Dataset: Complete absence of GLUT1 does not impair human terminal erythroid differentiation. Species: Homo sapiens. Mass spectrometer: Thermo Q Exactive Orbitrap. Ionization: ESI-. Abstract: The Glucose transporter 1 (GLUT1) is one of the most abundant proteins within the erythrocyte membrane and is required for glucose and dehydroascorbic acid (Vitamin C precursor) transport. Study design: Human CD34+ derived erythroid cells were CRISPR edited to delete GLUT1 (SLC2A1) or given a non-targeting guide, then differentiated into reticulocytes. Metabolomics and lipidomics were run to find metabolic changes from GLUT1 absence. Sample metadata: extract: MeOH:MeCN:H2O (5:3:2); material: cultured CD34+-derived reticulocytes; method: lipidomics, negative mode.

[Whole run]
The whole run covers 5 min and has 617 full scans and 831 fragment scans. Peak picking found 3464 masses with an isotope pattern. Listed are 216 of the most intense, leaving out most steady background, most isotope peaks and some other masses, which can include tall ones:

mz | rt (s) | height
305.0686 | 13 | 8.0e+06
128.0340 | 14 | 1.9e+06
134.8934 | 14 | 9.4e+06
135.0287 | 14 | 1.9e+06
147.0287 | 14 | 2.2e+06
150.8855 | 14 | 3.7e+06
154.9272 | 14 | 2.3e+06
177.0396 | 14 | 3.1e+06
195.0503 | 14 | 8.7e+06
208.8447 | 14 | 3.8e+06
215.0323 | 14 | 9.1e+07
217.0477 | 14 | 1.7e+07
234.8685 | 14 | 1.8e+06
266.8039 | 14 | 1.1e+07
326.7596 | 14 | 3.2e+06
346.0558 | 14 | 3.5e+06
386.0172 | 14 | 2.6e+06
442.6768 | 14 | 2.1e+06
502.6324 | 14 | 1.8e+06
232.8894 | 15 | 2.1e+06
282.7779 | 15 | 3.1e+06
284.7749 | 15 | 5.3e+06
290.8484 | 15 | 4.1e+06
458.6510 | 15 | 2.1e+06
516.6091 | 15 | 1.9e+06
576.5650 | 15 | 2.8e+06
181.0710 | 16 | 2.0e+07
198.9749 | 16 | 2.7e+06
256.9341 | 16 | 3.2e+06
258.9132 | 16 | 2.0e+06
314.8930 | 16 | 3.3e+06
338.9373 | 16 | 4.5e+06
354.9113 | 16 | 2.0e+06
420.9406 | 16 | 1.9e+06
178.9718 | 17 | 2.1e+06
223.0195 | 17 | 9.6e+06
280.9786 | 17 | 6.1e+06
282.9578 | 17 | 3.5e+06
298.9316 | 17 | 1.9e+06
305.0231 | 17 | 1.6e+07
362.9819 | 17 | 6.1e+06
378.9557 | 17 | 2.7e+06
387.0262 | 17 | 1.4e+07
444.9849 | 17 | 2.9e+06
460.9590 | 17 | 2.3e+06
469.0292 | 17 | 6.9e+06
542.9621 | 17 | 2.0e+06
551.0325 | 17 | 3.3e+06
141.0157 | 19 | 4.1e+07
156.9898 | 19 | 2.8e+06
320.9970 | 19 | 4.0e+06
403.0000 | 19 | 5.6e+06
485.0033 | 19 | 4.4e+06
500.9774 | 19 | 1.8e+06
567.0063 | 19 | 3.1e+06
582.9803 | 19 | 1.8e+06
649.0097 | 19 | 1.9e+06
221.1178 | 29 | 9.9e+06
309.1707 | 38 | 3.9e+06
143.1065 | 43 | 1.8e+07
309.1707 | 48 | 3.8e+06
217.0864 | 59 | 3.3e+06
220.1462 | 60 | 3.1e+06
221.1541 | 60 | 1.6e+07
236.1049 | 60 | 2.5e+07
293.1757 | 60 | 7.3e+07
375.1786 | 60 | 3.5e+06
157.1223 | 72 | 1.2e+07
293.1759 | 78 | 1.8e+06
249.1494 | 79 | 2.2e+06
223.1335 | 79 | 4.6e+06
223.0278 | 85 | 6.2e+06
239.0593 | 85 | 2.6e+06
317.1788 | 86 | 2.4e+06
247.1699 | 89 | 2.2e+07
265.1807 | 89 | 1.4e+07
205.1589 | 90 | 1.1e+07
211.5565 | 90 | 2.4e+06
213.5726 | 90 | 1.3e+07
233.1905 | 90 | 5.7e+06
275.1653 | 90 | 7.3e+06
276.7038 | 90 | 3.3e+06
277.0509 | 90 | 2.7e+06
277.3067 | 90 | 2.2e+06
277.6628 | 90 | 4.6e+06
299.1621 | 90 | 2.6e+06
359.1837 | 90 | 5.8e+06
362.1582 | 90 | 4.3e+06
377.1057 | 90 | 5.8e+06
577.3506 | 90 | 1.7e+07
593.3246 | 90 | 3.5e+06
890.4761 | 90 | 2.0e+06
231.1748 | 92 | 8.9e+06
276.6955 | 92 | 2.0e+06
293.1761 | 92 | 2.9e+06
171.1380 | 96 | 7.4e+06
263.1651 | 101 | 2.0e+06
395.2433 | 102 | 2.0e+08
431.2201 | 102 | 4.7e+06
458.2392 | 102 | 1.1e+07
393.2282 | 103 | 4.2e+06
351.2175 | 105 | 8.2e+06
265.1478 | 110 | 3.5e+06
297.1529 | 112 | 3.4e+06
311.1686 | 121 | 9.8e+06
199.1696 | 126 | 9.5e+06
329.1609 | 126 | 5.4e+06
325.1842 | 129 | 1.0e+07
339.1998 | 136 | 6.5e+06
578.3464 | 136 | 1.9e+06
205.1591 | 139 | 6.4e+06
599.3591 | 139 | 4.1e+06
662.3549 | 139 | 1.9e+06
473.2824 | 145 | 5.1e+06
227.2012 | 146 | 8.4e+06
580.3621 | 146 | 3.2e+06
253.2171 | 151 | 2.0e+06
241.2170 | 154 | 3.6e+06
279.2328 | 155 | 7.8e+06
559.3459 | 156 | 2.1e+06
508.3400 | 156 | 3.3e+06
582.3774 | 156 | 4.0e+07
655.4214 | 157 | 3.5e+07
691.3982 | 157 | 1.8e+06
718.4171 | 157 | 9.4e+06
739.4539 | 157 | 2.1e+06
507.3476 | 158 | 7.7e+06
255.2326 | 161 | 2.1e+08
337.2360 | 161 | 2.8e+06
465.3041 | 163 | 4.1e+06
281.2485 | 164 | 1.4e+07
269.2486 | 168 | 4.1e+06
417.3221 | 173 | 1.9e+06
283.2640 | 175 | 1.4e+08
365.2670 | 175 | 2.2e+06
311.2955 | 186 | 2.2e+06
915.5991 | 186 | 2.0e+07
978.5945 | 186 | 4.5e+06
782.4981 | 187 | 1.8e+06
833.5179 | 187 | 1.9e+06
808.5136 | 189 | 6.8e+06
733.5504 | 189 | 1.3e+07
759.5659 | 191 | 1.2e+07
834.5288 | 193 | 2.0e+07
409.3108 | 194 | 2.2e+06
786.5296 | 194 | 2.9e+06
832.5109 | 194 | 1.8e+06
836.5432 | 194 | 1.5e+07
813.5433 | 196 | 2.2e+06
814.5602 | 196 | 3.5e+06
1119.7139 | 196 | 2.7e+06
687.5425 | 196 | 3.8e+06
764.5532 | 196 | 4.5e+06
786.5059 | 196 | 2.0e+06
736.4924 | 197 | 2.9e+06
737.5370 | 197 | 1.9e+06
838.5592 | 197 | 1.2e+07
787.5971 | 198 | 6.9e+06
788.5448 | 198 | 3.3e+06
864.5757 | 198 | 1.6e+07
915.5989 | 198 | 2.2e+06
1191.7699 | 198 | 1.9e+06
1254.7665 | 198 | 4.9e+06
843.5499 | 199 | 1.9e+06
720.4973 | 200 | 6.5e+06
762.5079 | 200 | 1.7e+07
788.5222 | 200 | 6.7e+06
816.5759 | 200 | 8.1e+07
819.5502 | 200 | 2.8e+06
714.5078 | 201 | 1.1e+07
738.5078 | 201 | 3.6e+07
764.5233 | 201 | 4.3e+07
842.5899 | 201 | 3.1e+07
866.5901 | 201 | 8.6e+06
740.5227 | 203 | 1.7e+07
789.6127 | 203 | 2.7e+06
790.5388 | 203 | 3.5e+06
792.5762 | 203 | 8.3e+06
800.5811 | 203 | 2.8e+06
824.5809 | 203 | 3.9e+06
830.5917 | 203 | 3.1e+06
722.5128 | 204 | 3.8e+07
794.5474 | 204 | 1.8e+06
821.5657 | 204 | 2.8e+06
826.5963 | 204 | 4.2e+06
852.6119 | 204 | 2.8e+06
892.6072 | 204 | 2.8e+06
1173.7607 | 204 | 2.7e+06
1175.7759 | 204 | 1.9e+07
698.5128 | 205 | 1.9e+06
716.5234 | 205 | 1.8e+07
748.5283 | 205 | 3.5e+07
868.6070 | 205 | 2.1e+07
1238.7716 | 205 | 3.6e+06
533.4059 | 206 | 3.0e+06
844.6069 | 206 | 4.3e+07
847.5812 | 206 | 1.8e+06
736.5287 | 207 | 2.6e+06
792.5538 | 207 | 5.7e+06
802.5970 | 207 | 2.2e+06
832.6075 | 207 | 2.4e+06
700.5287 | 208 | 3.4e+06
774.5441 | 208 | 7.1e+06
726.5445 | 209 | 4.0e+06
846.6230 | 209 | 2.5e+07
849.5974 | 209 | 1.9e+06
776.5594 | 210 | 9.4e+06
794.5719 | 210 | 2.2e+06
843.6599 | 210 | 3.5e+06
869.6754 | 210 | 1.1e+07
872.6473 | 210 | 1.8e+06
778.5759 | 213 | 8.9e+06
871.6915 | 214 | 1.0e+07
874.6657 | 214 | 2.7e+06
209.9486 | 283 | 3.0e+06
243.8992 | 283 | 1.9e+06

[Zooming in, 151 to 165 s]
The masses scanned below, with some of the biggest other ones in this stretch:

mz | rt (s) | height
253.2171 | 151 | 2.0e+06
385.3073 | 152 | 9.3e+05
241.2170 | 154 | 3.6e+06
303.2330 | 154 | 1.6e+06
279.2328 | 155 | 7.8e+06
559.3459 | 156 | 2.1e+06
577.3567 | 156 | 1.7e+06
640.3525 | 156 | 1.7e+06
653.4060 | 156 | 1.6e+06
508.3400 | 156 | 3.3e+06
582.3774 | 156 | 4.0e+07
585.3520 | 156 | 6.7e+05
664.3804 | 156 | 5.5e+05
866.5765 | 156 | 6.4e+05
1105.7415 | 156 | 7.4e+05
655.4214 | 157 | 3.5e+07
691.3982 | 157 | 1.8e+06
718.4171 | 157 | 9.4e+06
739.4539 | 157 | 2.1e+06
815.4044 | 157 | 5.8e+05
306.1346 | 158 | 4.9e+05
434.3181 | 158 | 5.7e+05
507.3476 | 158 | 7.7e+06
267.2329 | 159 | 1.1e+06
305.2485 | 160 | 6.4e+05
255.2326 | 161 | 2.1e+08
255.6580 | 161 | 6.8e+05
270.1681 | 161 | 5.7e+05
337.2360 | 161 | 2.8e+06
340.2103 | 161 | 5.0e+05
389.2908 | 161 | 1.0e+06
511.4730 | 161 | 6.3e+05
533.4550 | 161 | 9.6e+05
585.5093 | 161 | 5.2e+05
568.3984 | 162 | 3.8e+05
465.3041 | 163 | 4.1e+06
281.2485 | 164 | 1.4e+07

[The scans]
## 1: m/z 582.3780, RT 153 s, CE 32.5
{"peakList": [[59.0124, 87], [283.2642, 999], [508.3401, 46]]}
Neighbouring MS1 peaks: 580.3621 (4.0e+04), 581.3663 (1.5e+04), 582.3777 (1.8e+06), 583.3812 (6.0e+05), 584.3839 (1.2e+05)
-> Likely the lipid LPC 18:0 (C26H54NO7P, [M+CH3COO]-).
Annotated peaks:
- 283.2642 C18H35O2-
- 508.3401 C25H51NO7P-

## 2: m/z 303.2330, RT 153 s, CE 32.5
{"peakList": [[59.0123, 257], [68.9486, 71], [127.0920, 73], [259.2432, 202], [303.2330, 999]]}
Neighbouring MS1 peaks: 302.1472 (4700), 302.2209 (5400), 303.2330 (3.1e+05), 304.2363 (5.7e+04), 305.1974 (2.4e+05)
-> Composition C20H31O2-; not identified further. May be an in-source fragment.

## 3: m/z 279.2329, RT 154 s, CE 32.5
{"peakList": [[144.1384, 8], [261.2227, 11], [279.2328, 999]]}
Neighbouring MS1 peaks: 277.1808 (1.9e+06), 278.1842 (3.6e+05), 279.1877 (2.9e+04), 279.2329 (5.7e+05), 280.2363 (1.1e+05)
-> Composition C18H31O2-; not identified further. This scan alone may not settle the call.

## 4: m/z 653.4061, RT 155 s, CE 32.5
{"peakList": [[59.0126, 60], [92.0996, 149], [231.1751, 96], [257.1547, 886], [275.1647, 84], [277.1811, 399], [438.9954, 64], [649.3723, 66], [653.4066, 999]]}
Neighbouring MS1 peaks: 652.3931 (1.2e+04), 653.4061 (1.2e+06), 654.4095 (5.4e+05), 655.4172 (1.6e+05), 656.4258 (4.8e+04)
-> Likely formula C39H58O8 ([M-H]-, ion C39H57O8-).
Candidates for C39H58O8 [M-H]-, with the chance of each:
- CC(C)(C)c1cc(C=CC(=O)OCC(CO)(CO)COC(=O)CCc2cc(C(C)(C)C)c(O)c(C(C)(C)C)c2)cc(C(C)(C)C)c1O (in silico): 0.21
- something else: 0.79
Annotated peaks:
- 231.1751 C16H23O-
- 257.1547 C17H21O2-
- 275.1647 C17H23O3-
- 277.1811 C17H25O3-
- 653.4066 C39H57O8- precursor

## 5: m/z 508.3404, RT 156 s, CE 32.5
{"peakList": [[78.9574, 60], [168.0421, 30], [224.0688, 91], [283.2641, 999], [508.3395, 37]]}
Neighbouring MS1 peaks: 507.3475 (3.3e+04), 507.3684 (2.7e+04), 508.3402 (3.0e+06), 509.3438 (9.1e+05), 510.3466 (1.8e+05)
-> Likely formula C25H52NO7P ([M-H]-, ion C25H51NO7P-). Class: Glycerophospholipids.
Candidates for C25H52NO7P [M-H]-, with the chance of each:
- CCCCCCCCCCCCCCCCCC(=O)OCC(O)COP(=O)(O)OCCN(C)C: 0.47
- something else: 0.53
Annotated peaks:
- 224.0688 C7H15NO5P-
- 283.2641 C18H35O2-
- 508.3395 C25H51NO7P- precursor

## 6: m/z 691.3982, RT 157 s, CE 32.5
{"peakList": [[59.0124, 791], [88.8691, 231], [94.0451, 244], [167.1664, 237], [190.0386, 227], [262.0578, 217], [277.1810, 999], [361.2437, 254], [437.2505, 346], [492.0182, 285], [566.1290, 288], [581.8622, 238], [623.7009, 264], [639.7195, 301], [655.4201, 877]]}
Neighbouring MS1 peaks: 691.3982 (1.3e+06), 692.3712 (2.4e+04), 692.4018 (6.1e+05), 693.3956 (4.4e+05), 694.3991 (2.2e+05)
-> Tentative composition C39H60ClO8-. This scan alone may not settle the call.

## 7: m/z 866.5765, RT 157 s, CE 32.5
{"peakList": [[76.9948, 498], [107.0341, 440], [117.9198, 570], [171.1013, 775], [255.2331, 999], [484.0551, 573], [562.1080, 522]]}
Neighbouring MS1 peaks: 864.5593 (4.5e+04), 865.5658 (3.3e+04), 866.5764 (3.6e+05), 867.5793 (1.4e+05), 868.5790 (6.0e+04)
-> A weak lead: PC 34:1;O3, C42H82NO11P, [M+CH3COO]-. This scan alone may not settle the call.
Annotated peaks:
- 107.0341 C3H7O4-
- 171.1013 C9H15O3-
- 255.2331 C16H31O2-

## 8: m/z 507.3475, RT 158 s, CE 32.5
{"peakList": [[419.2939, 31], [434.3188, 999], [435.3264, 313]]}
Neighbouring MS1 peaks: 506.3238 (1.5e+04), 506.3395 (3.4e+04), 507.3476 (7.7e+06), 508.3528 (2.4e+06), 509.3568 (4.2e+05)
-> Tentative composition C33H47O4-.
Annotated peaks:
- 434.3188 C30H42O2-•
- 435.3264 C30H43O2-

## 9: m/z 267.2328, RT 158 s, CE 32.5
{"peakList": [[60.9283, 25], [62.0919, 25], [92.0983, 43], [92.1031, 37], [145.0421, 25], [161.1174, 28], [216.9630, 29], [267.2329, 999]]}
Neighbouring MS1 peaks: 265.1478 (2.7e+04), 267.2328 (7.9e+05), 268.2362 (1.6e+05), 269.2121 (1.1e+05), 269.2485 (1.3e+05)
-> Tentative composition C17H31O2-. This scan alone may not settle the call.

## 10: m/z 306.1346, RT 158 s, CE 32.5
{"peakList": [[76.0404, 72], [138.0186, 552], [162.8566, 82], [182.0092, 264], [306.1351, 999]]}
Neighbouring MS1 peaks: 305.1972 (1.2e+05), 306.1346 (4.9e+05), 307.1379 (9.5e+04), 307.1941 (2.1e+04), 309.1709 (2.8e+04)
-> Likely formula C16H21NO5 ([M-H]-, ion C16H20NO5-). Class: Benzene and substituted derivatives.
Annotated peaks:
- 76.0404 C2H6NO2-
- 138.0186 C6H4NO3-
- 182.0092 C7H4NO5-
- 306.1351 C16H20NO5- precursor

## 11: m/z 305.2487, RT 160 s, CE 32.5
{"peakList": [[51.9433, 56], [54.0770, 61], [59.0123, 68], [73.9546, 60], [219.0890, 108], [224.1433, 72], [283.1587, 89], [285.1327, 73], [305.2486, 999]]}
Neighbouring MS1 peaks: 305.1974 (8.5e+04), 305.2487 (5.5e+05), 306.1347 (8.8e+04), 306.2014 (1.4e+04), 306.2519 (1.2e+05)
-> Tentative composition C20H33O2-. This scan alone may not settle the call.

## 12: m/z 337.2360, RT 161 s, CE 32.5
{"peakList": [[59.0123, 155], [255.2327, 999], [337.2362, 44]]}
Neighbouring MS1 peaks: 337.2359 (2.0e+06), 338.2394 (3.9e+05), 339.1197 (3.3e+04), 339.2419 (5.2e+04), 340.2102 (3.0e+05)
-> Tentative composition C18H34NaO4-. Another ion of the same compound would help confirm this.
Annotated peaks:
- 255.2327 C16H31O2-
- 337.2362 C18H34NaO4- precursor

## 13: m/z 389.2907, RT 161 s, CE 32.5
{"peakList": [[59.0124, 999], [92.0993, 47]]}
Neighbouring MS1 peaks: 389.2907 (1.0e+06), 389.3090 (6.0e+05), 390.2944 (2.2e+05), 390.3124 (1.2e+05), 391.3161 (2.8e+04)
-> Tentative composition C21H41O6-. This scan alone may not settle the call.

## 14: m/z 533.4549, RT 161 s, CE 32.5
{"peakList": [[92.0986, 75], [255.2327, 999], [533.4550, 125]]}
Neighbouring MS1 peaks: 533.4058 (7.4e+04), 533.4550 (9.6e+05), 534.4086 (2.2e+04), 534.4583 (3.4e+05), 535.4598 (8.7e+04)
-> Likely formula C32H64O4 ([M+Na-2H]-, ion C32H62NaO4-). Another ion of the same compound would help confirm this.
Annotated peaks:
- 255.2327 C16H31O2-
- 533.4550 C32H62NaO4- precursor

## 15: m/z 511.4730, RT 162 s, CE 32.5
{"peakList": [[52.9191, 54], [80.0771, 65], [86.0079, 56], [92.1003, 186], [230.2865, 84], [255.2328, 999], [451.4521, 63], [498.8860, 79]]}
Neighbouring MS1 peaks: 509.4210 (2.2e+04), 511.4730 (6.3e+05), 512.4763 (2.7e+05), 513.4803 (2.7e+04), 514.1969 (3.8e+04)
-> Appears at about the same time as scan 14, and the two masses fit one molecule, C32H64O4, as [M+Na-2H]- there and [M-H]- here. That would make the ion C32H63O4-.
Annotated peaks:
- 255.2328 C16H31O2-

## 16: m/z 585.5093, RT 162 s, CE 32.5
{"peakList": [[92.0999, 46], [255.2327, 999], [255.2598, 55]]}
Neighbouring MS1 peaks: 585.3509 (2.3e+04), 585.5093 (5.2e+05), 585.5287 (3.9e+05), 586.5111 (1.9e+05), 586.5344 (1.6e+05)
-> Tentative composition C35H69O6-.
Annotated peaks:
- 255.2327 C16H31O2-

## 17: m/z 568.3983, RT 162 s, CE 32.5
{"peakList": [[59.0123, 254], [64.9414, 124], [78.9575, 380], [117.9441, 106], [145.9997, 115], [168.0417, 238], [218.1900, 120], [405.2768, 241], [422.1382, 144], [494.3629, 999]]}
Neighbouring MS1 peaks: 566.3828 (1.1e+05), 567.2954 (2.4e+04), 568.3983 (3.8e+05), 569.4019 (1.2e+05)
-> Composition C28H59NO8P-; not identified further. This scan alone may not settle the call.

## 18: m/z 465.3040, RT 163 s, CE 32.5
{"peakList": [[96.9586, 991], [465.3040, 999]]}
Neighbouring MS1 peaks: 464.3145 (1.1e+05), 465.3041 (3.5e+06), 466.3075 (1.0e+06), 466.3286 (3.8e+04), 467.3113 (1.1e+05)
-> Composition C27H45O4S-; not identified further.

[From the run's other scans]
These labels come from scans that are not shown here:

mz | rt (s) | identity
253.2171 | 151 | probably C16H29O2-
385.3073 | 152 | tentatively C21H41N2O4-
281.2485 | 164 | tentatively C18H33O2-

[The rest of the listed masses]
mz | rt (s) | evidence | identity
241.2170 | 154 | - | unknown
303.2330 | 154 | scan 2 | probably C20H31O2-
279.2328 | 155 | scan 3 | probably C18H31O2-
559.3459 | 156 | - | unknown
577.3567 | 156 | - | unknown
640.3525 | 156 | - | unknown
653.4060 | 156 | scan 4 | probably C39H58O8 [M-H]-
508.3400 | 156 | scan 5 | probably C25H52NO7P [M-H]-
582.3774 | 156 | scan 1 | likely LPC 18:0, C26H54NO7P [M+CH3COO]-
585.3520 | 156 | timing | probably [M+NO3]- of the molecule that gives 582.3774 (likely LPC 18:0)
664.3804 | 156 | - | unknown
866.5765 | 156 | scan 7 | tentatively PC 34:1;O3, C42H82NO11P [M+CH3COO]-
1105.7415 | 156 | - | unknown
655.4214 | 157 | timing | probably [M-H]- of the molecule that gives 691.3982 (tentatively C39H60O8)
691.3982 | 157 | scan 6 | tentatively C39H60ClO8-, which with 655.4214 and 718.4171 fits [M+Cl]- of C39H60O8
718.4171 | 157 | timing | probably [M+NO3]- of the molecule that gives 691.3982 (tentatively C39H60O8)
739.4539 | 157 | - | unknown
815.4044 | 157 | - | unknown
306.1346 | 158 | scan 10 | probably C16H21NO5 [M-H]-
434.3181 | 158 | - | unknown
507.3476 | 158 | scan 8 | tentatively C33H47O4-
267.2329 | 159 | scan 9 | tentatively C17H31O2-
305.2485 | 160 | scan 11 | tentatively C20H33O2-
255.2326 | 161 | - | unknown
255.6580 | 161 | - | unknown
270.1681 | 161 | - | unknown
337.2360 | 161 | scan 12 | tentatively C18H34NaO4-
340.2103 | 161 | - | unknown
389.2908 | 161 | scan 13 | tentatively C21H41O6-
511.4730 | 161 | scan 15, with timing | probably [M-H]- of the molecule that gives 533.4550 (C32H64O4)
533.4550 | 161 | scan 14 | probably C32H64O4 [M+Na-2H]-
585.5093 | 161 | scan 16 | tentatively C35H69O6-
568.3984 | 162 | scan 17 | probably C28H59NO8P-
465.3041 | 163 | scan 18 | probably C27H45O4S-

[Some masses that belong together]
- At 156 s, 2 masses probably come from one molecule, likely LPC 18:0 (C26H54NO7P): 582.3774 [M+CH3COO]- and 585.3520 [M+NO3]-.
- At 157 s, 3 masses probably come from one molecule, C39H60O8: 691.3982 [M+Cl]-, 655.4214 [M-H]- and 718.4171 [M+NO3]-.
- At 161 s, 2 masses probably come from one molecule, C32H64O4: 533.4550 [M+Na-2H]- and 511.4730 [M-H]-.